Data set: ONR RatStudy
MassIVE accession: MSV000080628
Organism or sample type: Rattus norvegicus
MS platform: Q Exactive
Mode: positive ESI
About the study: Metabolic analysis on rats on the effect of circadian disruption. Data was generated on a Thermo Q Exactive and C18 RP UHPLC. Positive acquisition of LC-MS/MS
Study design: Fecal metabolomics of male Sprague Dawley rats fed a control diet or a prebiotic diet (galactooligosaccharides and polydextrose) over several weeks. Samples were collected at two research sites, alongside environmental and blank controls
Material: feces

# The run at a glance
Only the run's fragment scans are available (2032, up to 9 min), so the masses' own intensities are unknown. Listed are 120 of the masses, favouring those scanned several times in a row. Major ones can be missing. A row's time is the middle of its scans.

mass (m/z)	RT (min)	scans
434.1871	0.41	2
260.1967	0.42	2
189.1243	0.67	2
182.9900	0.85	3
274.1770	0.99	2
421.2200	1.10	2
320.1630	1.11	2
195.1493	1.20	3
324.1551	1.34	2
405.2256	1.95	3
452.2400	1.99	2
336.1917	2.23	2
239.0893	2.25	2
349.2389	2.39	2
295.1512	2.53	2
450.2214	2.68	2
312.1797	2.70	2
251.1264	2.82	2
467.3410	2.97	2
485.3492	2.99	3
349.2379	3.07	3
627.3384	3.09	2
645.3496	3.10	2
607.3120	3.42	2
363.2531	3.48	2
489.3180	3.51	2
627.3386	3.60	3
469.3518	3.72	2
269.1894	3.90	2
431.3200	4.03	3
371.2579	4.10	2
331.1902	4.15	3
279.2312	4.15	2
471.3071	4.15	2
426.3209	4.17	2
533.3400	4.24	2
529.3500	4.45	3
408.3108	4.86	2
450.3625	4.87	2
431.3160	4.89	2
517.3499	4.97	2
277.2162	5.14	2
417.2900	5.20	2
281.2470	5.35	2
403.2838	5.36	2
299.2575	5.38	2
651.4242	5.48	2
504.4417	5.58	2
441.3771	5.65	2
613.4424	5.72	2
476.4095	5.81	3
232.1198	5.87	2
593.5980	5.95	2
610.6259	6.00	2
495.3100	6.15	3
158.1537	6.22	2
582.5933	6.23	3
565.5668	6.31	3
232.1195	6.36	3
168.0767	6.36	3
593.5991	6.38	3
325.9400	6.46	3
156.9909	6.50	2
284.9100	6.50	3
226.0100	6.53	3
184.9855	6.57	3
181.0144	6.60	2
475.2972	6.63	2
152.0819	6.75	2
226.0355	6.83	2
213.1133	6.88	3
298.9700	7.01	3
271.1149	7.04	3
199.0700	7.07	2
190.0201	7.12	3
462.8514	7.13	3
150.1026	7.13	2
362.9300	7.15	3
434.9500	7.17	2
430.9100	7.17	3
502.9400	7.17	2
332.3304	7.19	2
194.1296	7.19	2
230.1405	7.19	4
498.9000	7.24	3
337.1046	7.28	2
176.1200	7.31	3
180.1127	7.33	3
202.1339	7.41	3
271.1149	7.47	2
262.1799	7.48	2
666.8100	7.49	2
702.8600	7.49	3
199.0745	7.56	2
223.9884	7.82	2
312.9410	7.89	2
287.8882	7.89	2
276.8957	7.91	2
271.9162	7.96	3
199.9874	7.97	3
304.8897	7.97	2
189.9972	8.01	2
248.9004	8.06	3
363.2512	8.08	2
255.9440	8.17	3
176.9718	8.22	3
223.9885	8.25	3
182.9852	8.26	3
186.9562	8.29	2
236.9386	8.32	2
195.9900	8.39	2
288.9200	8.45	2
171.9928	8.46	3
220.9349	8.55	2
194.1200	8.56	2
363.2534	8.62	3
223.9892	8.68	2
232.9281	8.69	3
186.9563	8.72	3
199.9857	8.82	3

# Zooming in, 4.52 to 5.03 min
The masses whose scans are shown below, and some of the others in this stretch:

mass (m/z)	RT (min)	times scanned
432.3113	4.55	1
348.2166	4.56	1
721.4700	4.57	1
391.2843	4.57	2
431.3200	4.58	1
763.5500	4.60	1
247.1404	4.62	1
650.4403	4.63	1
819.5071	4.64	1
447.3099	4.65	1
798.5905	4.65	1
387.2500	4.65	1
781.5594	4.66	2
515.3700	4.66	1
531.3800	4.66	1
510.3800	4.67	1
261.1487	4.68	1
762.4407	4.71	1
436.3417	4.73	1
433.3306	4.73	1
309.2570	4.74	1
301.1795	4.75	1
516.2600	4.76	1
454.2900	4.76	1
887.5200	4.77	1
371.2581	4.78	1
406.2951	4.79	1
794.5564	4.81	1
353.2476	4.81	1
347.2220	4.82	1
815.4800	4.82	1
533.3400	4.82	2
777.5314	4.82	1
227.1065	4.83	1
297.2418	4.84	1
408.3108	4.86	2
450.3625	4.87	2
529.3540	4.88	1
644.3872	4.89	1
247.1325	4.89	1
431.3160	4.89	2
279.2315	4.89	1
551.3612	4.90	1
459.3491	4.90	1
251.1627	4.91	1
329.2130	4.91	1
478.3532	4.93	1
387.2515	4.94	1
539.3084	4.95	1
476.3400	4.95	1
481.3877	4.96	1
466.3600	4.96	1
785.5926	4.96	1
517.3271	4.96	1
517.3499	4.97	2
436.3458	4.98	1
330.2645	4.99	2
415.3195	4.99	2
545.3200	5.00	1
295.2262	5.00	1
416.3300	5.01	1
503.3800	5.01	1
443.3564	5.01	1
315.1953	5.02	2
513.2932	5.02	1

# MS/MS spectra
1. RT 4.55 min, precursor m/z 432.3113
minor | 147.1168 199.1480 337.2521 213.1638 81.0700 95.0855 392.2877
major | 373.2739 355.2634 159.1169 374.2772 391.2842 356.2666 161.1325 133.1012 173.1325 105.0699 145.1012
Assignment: The ion is C26H42NO4+. Another ion of the same compound would help confirm this.
Peak formulas, by exact mass:
81.0700: C6H9+
95.0855: C7H11+
105.0699: C8H9+
133.1012: C10H13+
145.1012: C11H13+
147.1168: C11H15+
159.1169: C12H15+
161.1325: C12H17+
173.1325: C13H17+
199.1480: C15H19+
213.1638: C16H21+
337.2521: C24H33O+
355.2634: C24H35O2+ (C2H7NO2 lost)
373.2739: C24H37O3+ (C2H5NO lost)
391.2842: C24H39O4+ (C2H3N lost)

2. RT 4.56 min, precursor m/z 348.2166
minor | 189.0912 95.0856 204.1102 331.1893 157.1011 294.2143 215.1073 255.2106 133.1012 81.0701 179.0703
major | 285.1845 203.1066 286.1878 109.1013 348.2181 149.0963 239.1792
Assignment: C20H30NO4+; most likely C20H26O4 as [M+NH4]+. No structure assigned. Class: Prenol lipids.
Peak formulas, by exact mass:
95.0856: C7H11+
109.1013: C8H13+
149.0963: C10H13O+
157.1011: C12H13+
189.0912: C12H13O2+
203.1066: C13H15O2+
215.1073: C14H15O2+
239.1792: C18H23+
285.1845: C19H25O2+ (CH5NO2 lost)
331.1893: C20H27O4+ (NH3 lost)
348.2181: C20H30NO4+ precursor
Structure candidates for C20H26O4 [M+NH4]+, most likely first:
CC(C(=O)O)c1ccc2c(c1)CCC1C(C)(C(=O)O)CCCC21C 0.36
other 0.64

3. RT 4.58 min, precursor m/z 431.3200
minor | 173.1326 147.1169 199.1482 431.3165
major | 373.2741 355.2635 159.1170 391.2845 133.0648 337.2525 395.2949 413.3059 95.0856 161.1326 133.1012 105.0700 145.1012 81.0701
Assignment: Small ions: 173.1326 C13H17+, 161.1326 C12H17+, 159.1170 C12H15+, 147.1169 C11H15+, 145.1012 C11H13+, 133.1012 C10H13+, 105.0700 C8H9+, 95.0856 C7H11+, 81.0701 C6H9+.

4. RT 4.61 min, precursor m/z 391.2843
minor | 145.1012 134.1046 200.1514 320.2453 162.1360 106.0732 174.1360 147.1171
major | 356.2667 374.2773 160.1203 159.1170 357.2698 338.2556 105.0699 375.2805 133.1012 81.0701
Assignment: Ion formula probably C24H39O4+. Much of the strong signal is not assigned to this ion.

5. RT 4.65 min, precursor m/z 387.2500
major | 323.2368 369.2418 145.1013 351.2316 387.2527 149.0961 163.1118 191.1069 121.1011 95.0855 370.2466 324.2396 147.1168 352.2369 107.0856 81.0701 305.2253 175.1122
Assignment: The ion is C24H35O4+.
Peak formulas, by exact mass:
81.0701: C6H9+
95.0855: C7H11+
107.0856: C8H11+
121.1011: C9H13+
145.1013: C11H13+
147.1168: C11H15+
149.0961: C10H13O+
163.1118: C11H15O+
175.1122: C12H15O+
191.1069: C12H15O2+
305.2253: C23H29+
323.2368: C23H31O+ (CH2O2 + H2O lost)
351.2316: C24H31O2+ (2 H2O lost)
369.2418: C24H33O3+ (H2O lost)
387.2527: C24H35O4+ precursor
Structure candidates, most likely first:
3a-7,12-diketo-cholanic-acid, CC(CCC(=O)O)C1CCC2C3C(=O)CC4CC(O)CCC4(C)C3CC(=O)C12C as [M+H-H2O]+ 0.07
3,12-Dioxo-5beta-chol-7-en-24-oic Acid, CC(CCC(=O)O)C1CCC2C3=CCC4CC(=O)CCC4(C)C3CC(=O)C21C as [M+H]+ 0.07
other 0.86

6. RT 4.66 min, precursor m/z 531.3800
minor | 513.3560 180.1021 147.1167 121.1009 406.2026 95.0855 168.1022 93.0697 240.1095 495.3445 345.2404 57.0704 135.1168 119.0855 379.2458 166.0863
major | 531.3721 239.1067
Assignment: Small ions: 147.1167 C11H15+, 135.1168 C10H15+, 121.1009 C9H13+, 119.0855 C9H11+, 95.0855 C7H11+, 93.0697 C7H9+, 57.0704 C4H9+.

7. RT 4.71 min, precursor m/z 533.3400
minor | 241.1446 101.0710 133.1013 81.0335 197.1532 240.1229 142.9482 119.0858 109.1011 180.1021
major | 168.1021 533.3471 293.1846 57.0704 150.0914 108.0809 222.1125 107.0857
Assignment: Tentative formulas, best first: C30H49N2O4S+ 0.22. Small ions: 133.1013 C10H13+, 108.0809 C7H10N+, 107.0857 C8H11+, 101.0710 C4H9N2O+, 57.0704 C4H9+.

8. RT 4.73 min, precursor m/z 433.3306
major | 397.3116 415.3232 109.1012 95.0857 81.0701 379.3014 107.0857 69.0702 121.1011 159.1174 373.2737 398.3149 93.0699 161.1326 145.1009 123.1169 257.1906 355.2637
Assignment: Level 3: related to the [M+H-H2O]+ ion of Deoxycholic acid, CC(CCC(=O)O)C1CCC2C3CCC4CC(O)CCC4(C)C3CC(O)C12C, with +C3H6O (+58.0419 Da). Ion formula C27H45O4+. Treat the relationship as a lead only.
Peak formulas, by exact mass:
69.0702: C5H9+
81.0701: C6H9+
93.0699: C7H9+
95.0857: C7H11+
107.0857: C8H11+
109.1012: C8H13+
121.1011: C9H13+
123.1169: C9H15+
145.1009: C11H13+
159.1174: C12H15+
161.1326: C12H17+
379.3014: C27H39O+ (3 H2O lost)
397.3116: C27H41O2+ (2 H2O lost)
415.3232: C27H43O3+ (H2O lost)

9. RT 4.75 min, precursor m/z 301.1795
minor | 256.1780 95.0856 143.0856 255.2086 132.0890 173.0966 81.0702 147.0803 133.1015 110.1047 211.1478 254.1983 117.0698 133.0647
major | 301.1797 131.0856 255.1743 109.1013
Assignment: The ion is C19H25O3+.
Peak formulas, by exact mass:
81.0702: C6H9+
95.0856: C7H11+
109.1013: C8H13+
117.0698: C9H9+
131.0856: C10H11+
133.0647: C9H9O+
133.1015: C10H13+
143.0856: C11H11+
147.0803: C10H11O+
173.0966: C12H13O+
211.1478: C16H19+ (C3H6O3 lost)
255.1743: C18H23O+ (CH2O2 lost)
301.1797: C19H25O3+ precursor

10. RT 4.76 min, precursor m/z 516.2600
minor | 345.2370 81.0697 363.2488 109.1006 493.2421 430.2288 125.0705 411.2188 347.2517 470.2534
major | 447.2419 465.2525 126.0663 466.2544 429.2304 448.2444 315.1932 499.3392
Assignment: Small ions: 109.1006 C8H13+, 81.0697 C6H9+.

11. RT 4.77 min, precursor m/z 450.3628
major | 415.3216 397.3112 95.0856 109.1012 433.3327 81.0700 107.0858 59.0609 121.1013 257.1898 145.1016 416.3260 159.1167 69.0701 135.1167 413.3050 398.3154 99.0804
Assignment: Small ions: 159.1167 C12H15+, 145.1016 C11H13+, 135.1167 C10H15+, 121.1013 C9H13+, 109.1012 C8H13+, 107.0858 C8H11+, 95.0856 C7H11+, 81.0700 C6H9+, 69.0701 C5H9+, 59.0609 C2H7N2+.

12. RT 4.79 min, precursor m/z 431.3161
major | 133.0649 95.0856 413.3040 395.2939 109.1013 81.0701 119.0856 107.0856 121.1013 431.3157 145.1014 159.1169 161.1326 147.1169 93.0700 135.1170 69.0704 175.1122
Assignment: The ion is C27H43O4+. A better scan would help confirm this.
Peak formulas, by exact mass:
69.0704: C5H9+
81.0701: C6H9+
93.0700: C7H9+
95.0856: C7H11+
107.0856: C8H11+
109.1013: C8H13+
119.0856: C9H11+
121.1013: C9H13+
133.0649: C9H9O+
135.1170: C10H15+
145.1014: C11H13+
147.1169: C11H15+
159.1169: C12H15+
161.1326: C12H17+
175.1122: C12H15O+
395.2939: C27H39O2+ (2 H2O lost)
413.3040: C27H41O3+ (H2O lost)
431.3157: C27H43O4+ precursor

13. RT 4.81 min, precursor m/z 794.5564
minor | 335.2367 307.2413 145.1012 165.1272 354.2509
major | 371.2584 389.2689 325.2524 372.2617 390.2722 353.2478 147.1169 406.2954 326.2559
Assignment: [2M+NH4]+ of C24H36O4; best candidate, uncertain: 3,12-Diketocholanic acid, CC(CCC(=O)O)C1CCC2C3CCC4CC(=O)CCC4(C)C3CC(=O)C12C. Another ion of the same compound would help confirm this.
Peak formulas, by exact mass:
145.1012: C11H13+
147.1169: C11H15+
307.2413: C23H31+
325.2524: C23H33O+
335.2367: C24H31O+
353.2478: C24H33O2+
371.2584: C24H35O3+
389.2689: C24H37O4+
406.2954: C24H40NO4+

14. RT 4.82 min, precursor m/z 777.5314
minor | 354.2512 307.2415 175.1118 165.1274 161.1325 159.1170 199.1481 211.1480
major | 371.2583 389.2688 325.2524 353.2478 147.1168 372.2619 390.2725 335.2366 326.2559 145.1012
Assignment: Appears at about the same time as scan 13, and the two masses fit one molecule, C24H36O4, as [2M+NH4]+ there and [2M+H]+ here. That would make the ion C48H73O8+.
Peak formulas, by exact mass:
145.1012: C11H13+
147.1168: C11H15+
159.1170: C12H15+
161.1325: C12H17+
165.1274: C11H17O+
175.1118: C12H15O+
199.1481: C15H19+
211.1480: C16H19+
307.2415: C23H31+
325.2524: C23H33O+
335.2366: C24H31O+
353.2478: C24H33O2+
371.2583: C24H35O3+
389.2688: C24H37O4+

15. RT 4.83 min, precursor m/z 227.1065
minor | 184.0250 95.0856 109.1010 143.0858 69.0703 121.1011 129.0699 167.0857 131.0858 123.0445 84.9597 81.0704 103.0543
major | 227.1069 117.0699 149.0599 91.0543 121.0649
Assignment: The ion is C15H15O2+.
Peak formulas, by exact mass:
69.0703: C5H9+
81.0704: C6H9+
91.0543: C7H7+
95.0856: C7H11+
103.0543: C8H7+
117.0699: C9H9+
121.0649: C8H9O+
123.0445: C7H7O2+
129.0699: C10H9+ (C5H6O2 lost)
131.0858: C10H11+ (C5H4O2 lost)
143.0858: C11H11+ (C4H4O2 lost)
149.0599: C9H9O2+ (C6H6 lost)
167.0857: C13H11+ (C2H4O2 lost)
227.1069: C15H15O2+ precursor

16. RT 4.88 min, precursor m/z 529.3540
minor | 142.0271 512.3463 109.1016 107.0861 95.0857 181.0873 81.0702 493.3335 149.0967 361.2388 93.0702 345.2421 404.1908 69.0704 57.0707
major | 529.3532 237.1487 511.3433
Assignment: C30H50NaO6+; most likely C30H50O6 as [M+Na]+. No structure assigned.
Peak formulas, by exact mass:
57.0707: C4H9+
69.0704: C5H9+
81.0702: C6H9+
93.0702: C7H9+
95.0857: C7H11+
107.0861: C8H11+
109.1016: C8H13+
142.0271: C6H6O4+•
149.0967: C10H13O+
237.1487: C14H21O3+
361.2388: C22H33O4+
529.3532: C30H50NaO6+ precursor
Structure candidates for C30H50O6 [M+Na]+, most likely first:
CC(C)=CCCC(C)(O)C1CCC(C)(C2CCC(C3(C)CCC(C4(C)C=CC(C(C)(C)O)O4)O3)O2)O1 (in silico) 0.06
C=C(C)C1CCC(C)(C2CCC3(C)OC(C(=C)CCC(O)C4(C)CCC(C(C)(C)O)O4)CCC3O2)O1 0.05
C=C(C)C1CCC(C)(C2CCC3(C)OC(C(C)=CCC4OC(C(C)(C)O)CCC4(C)O)CCC3O2)O1 0.03
other 0.86

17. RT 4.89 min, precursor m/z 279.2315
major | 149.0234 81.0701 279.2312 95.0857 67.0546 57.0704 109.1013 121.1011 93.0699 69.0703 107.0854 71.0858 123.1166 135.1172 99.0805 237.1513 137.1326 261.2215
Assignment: The ion is C18H31O2+.
Peak formulas, by exact mass:
57.0704: C4H9+
67.0546: C5H7+
69.0703: C5H9+
71.0858: C5H11+
81.0701: C6H9+
93.0699: C7H9+
95.0857: C7H11+
99.0805: C6H11O+
107.0854: C8H11+
109.1013: C8H13+
121.1011: C9H13+
123.1166: C9H15+
135.1172: C10H15+
137.1326: C10H17+
261.2215: C18H29O+ (H2O lost)
279.2312: C18H31O2+ precursor

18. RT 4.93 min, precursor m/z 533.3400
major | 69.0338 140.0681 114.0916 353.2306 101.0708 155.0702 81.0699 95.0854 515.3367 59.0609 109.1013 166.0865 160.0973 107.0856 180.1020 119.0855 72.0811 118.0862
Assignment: Small ions: 160.0973 C7H14NO3+, 119.0855 C9H11+, 118.0862 C5H12NO2+, 114.0916 C6H12NO+, 109.1013 C8H13+, 107.0856 C8H11+, 101.0708 C4H9N2O+, 95.0854 C7H11+, 81.0699 C6H9+, 72.0811 C4H10N+, 69.0338 C4H5O+, 59.0609 C2H7N2+.

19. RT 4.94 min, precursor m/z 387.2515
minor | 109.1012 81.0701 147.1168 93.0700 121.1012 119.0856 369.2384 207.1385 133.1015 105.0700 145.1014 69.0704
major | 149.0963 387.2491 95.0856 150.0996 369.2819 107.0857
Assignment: Level 4: C24H34O4 | [M+H]+.
Peak formulas, by exact mass:
69.0704: C5H9+
81.0701: C6H9+
93.0700: C7H9+
95.0856: C7H11+
105.0700: C8H9+
107.0857: C8H11+
109.1012: C8H13+
119.0856: C9H11+
121.1012: C9H13+
133.1015: C10H13+
145.1014: C11H13+
147.1168: C11H15+
149.0963: C10H13O+
207.1385: C13H19O2+
387.2491: C24H35O4+ precursor

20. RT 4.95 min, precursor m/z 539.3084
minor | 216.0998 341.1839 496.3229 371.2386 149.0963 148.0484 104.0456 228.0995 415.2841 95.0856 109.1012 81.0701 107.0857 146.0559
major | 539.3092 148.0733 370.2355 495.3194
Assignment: C29H44N2NaO6+; most likely C29H44N2O6 as [M+Na]+. No structure assigned.
Peak formulas, by exact mass:
81.0701: C6H9+
95.0856: C7H11+
107.0857: C8H11+
109.1012: C8H13+
148.0733: C7H11NNaO+
149.0963: C10H13O+
216.0998: C11H15NNaO2+
228.0995: C12H15NNaO2+
341.1839: C18H26N2NaO3+
370.2355: C21H33NNaO3+
495.3194: C28H44N2NaO4+ (CO2 lost)
539.3092: C29H44N2NaO6+ precursor

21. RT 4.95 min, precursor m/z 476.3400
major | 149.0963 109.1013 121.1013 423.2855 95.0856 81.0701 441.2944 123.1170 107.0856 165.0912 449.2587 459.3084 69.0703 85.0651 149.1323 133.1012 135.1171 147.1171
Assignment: Tentative formulas, best first: C25H50NO5S+ 0.48. Small ions: 149.1323 C11H17+, 147.1171 C11H15+, 135.1171 C10H15+, 133.1012 C10H13+, 123.1170 C9H15+, 121.1013 C9H13+, 109.1013 C8H13+, 107.0856 C8H11+, 95.0856 C7H11+, 85.0651 C5H9O+, 81.0701 C6H9+, 69.0703 C5H9+.

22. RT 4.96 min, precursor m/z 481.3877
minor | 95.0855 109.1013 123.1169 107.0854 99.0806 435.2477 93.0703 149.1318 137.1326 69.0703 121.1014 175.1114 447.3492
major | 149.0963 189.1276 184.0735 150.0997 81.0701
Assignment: Ion formula probably C29H53O5+. Another ion of the same compound would help confirm this.
Peak formulas, by exact mass:
81.0701: C6H9+
95.0855: C7H11+
107.0854: C8H11+
109.1013: C8H13+
123.1169: C9H15+
149.0963: C10H13O+
189.1276: C13H17O+

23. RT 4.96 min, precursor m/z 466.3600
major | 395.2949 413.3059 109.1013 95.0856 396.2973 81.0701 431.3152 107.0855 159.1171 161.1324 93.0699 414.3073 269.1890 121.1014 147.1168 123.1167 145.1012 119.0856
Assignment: Small ions: 161.1324 C12H17+, 159.1171 C12H15+, 147.1168 C11H15+, 145.1012 C11H13+, 123.1167 C9H15+, 121.1014 C9H13+, 119.0856 C9H11+, 109.1013 C8H13+, 107.0855 C8H11+, 95.0856 C7H11+, 93.0699 C7H9+, 81.0701 C6H9+.

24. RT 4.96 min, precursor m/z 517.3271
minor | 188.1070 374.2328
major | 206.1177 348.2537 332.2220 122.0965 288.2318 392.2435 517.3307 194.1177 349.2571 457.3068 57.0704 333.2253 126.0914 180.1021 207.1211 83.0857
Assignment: Appears at about the same time as scan 20, and the two masses fit one molecule, C29H44N2O6, as [M+Na]+ there and [M+H]+ here. That would make the ion C29H45N2O6+.
Peak formulas, by exact mass:
57.0704: C4H9+
83.0857: C6H11+
122.0965: C8H12N+
126.0914: C7H12NO+
180.1021: C10H14NO2+
188.1070: C12H14NO+
194.1177: C11H16NO2+
206.1177: C12H16NO2+
288.2318: C19H30NO+
332.2220: C20H30NO3+
348.2537: C21H34NO3+
374.2328: C22H32NO4+
392.2435: C22H34NO5+
457.3068: C27H41N2O4+ (C2H4O2 lost)
517.3307: C29H45N2O6+ precursor

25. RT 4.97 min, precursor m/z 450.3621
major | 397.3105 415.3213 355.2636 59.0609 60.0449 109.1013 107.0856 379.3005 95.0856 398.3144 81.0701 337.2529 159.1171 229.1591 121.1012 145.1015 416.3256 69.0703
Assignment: Small ions: 159.1171 C12H15+, 145.1015 C11H13+, 121.1012 C9H13+, 109.1013 C8H13+, 107.0856 C8H11+, 95.0856 C7H11+, 81.0701 C6H9+, 69.0703 C5H9+, 60.0449 C2H6NO+, 59.0609 C2H7N2+.

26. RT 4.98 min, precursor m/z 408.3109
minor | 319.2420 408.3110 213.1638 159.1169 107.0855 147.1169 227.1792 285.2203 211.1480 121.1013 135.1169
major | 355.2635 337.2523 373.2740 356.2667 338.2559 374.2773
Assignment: [M+NH4]+ of C24H38O4; a weak lead is 7alpha-hydroxy-3-oxo-5beta-cholan-24-oate, CC(CCC(=O)O)C1CCC2C3C(O)CC4CC(=O)CCC4(C)C3CCC12C or something close to it.
Peak formulas, by exact mass:
159.1169: C12H15+
213.1638: C16H21+
319.2420: C24H31+
337.2523: C24H33O+
355.2635: C24H35O2+ (2 H2O + NH3 lost)
373.2740: C24H37O3+ (H2O + NH3 lost)
408.3110: C24H42NO4+ precursor

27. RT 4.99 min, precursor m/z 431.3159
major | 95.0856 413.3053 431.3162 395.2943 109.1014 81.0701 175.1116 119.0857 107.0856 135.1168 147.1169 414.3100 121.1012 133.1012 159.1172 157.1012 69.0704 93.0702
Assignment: The ion is C27H43O4+.
Peak formulas, by exact mass:
69.0704: C5H9+
81.0701: C6H9+
93.0702: C7H9+
95.0856: C7H11+
107.0856: C8H11+
109.1014: C8H13+
119.0857: C9H11+
121.1012: C9H13+
133.1012: C10H13+
135.1168: C10H15+
147.1169: C11H15+
157.1012: C12H13+
159.1172: C12H15+
175.1116: C12H15O+
395.2943: C27H39O2+ (2 H2O lost)
413.3053: C27H41O3+ (H2O lost)
431.3162: C27H43O4+ precursor

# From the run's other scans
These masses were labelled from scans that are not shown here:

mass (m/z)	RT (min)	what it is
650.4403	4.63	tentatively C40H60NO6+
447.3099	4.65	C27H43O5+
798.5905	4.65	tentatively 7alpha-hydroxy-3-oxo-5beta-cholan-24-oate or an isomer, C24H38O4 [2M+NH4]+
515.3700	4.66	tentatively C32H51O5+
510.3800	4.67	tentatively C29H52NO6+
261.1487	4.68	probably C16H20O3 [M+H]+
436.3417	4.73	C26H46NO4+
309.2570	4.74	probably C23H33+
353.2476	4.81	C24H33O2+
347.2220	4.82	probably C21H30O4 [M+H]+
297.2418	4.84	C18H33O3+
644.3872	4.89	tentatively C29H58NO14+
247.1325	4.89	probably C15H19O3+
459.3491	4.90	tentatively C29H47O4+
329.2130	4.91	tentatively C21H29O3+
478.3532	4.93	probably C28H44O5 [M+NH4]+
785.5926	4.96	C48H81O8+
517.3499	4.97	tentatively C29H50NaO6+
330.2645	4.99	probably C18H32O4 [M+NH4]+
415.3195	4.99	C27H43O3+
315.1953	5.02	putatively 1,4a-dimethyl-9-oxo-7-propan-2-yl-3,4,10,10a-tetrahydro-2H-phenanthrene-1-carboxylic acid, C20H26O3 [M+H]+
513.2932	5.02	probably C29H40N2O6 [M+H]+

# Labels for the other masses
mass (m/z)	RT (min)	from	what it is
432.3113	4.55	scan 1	probably C26H42NO4+
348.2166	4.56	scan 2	probably C20H26O4 [M+NH4]+
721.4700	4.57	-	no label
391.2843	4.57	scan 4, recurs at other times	tentatively C24H39O4+ (the spectrum may be mixed) (perhaps background, or a peak's tail)
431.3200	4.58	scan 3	no label
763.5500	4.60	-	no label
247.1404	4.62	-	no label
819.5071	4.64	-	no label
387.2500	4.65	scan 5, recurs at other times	C24H35O4+ (perhaps background, or a peak's tail)
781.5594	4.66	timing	probably [2M+H]+ of the molecule that gives 798.5905 (tentatively 7alpha-hydroxy-3-oxo-5beta-cholan-24-oate or an isomer)
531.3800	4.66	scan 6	no label
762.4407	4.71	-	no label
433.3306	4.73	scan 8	C27H45O4+
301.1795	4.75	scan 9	C19H25O3+
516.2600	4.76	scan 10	no label
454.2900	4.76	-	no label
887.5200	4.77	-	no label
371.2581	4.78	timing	probably [M+H-H2O]+ of the molecule that gives 794.5564 (tentatively 3,12-Diketocholanic acid)
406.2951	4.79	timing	probably [M+NH4]+ of the molecule that gives 794.5564 (tentatively 3,12-Diketocholanic acid)
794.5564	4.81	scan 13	tentatively 3,12-Diketocholanic acid, C24H36O4 [2M+NH4]+
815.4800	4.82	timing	probably [2M+K]+ of the molecule that gives 794.5564 (tentatively 3,12-Diketocholanic acid)
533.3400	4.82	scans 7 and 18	no label
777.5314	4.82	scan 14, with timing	probably [2M+H]+ of the molecule that gives 794.5564 (tentatively 3,12-Diketocholanic acid)
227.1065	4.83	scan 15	C15H15O2+
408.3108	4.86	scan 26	tentatively 7alpha-hydroxy-3-oxo-5beta-cholan-24-oate or an isomer, C24H38O4 [M+NH4]+
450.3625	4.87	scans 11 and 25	no label
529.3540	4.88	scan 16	probably C30H50O6 [M+Na]+
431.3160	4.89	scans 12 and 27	probably C27H43O4+
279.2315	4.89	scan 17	C18H31O2+
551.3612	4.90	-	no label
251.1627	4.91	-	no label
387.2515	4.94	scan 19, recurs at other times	probably C24H34O4 [M+H]+ (perhaps background, or a peak's tail)
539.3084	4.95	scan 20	probably C29H44N2O6 [M+Na]+
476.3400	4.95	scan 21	no label
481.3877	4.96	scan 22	tentatively C29H53O5+
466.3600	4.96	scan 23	no label
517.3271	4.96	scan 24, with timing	probably [M+H]+ of the molecule that gives 539.3084 (C29H44N2O6)
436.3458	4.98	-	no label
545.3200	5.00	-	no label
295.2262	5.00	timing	probably [M+H-H2O]+ of the molecule that gives 330.2645 (C18H32O4)
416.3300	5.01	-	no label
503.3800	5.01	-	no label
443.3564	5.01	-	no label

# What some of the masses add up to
- At 4.65 min, 2 masses probably come from one molecule, tentatively 7alpha-hydroxy-3-oxo-5beta-cholan-24-oate or an isomer (C24H38O4): 798.5905 [2M+NH4]+ and 781.5594 [2M+H]+.
- At 4.81 min, 5 masses probably come from one molecule, tentatively 3,12-Diketocholanic acid (C24H36O4): 794.5564 [2M+NH4]+, 406.2951 [M+NH4]+, 371.2581 [M+H-H2O]+, 777.5314 [2M+H]+ and 815.4800 [2M+K]+.
- At 4.95 min, 2 masses probably come from one molecule, C29H44N2O6: 539.3084 [M+Na]+ and 517.3271 [M+H]+.
- At 4.99 min, 2 masses probably come from one molecule, C18H32O4: 330.2645 [M+NH4]+ and 295.2262 [M+H-H2O]+.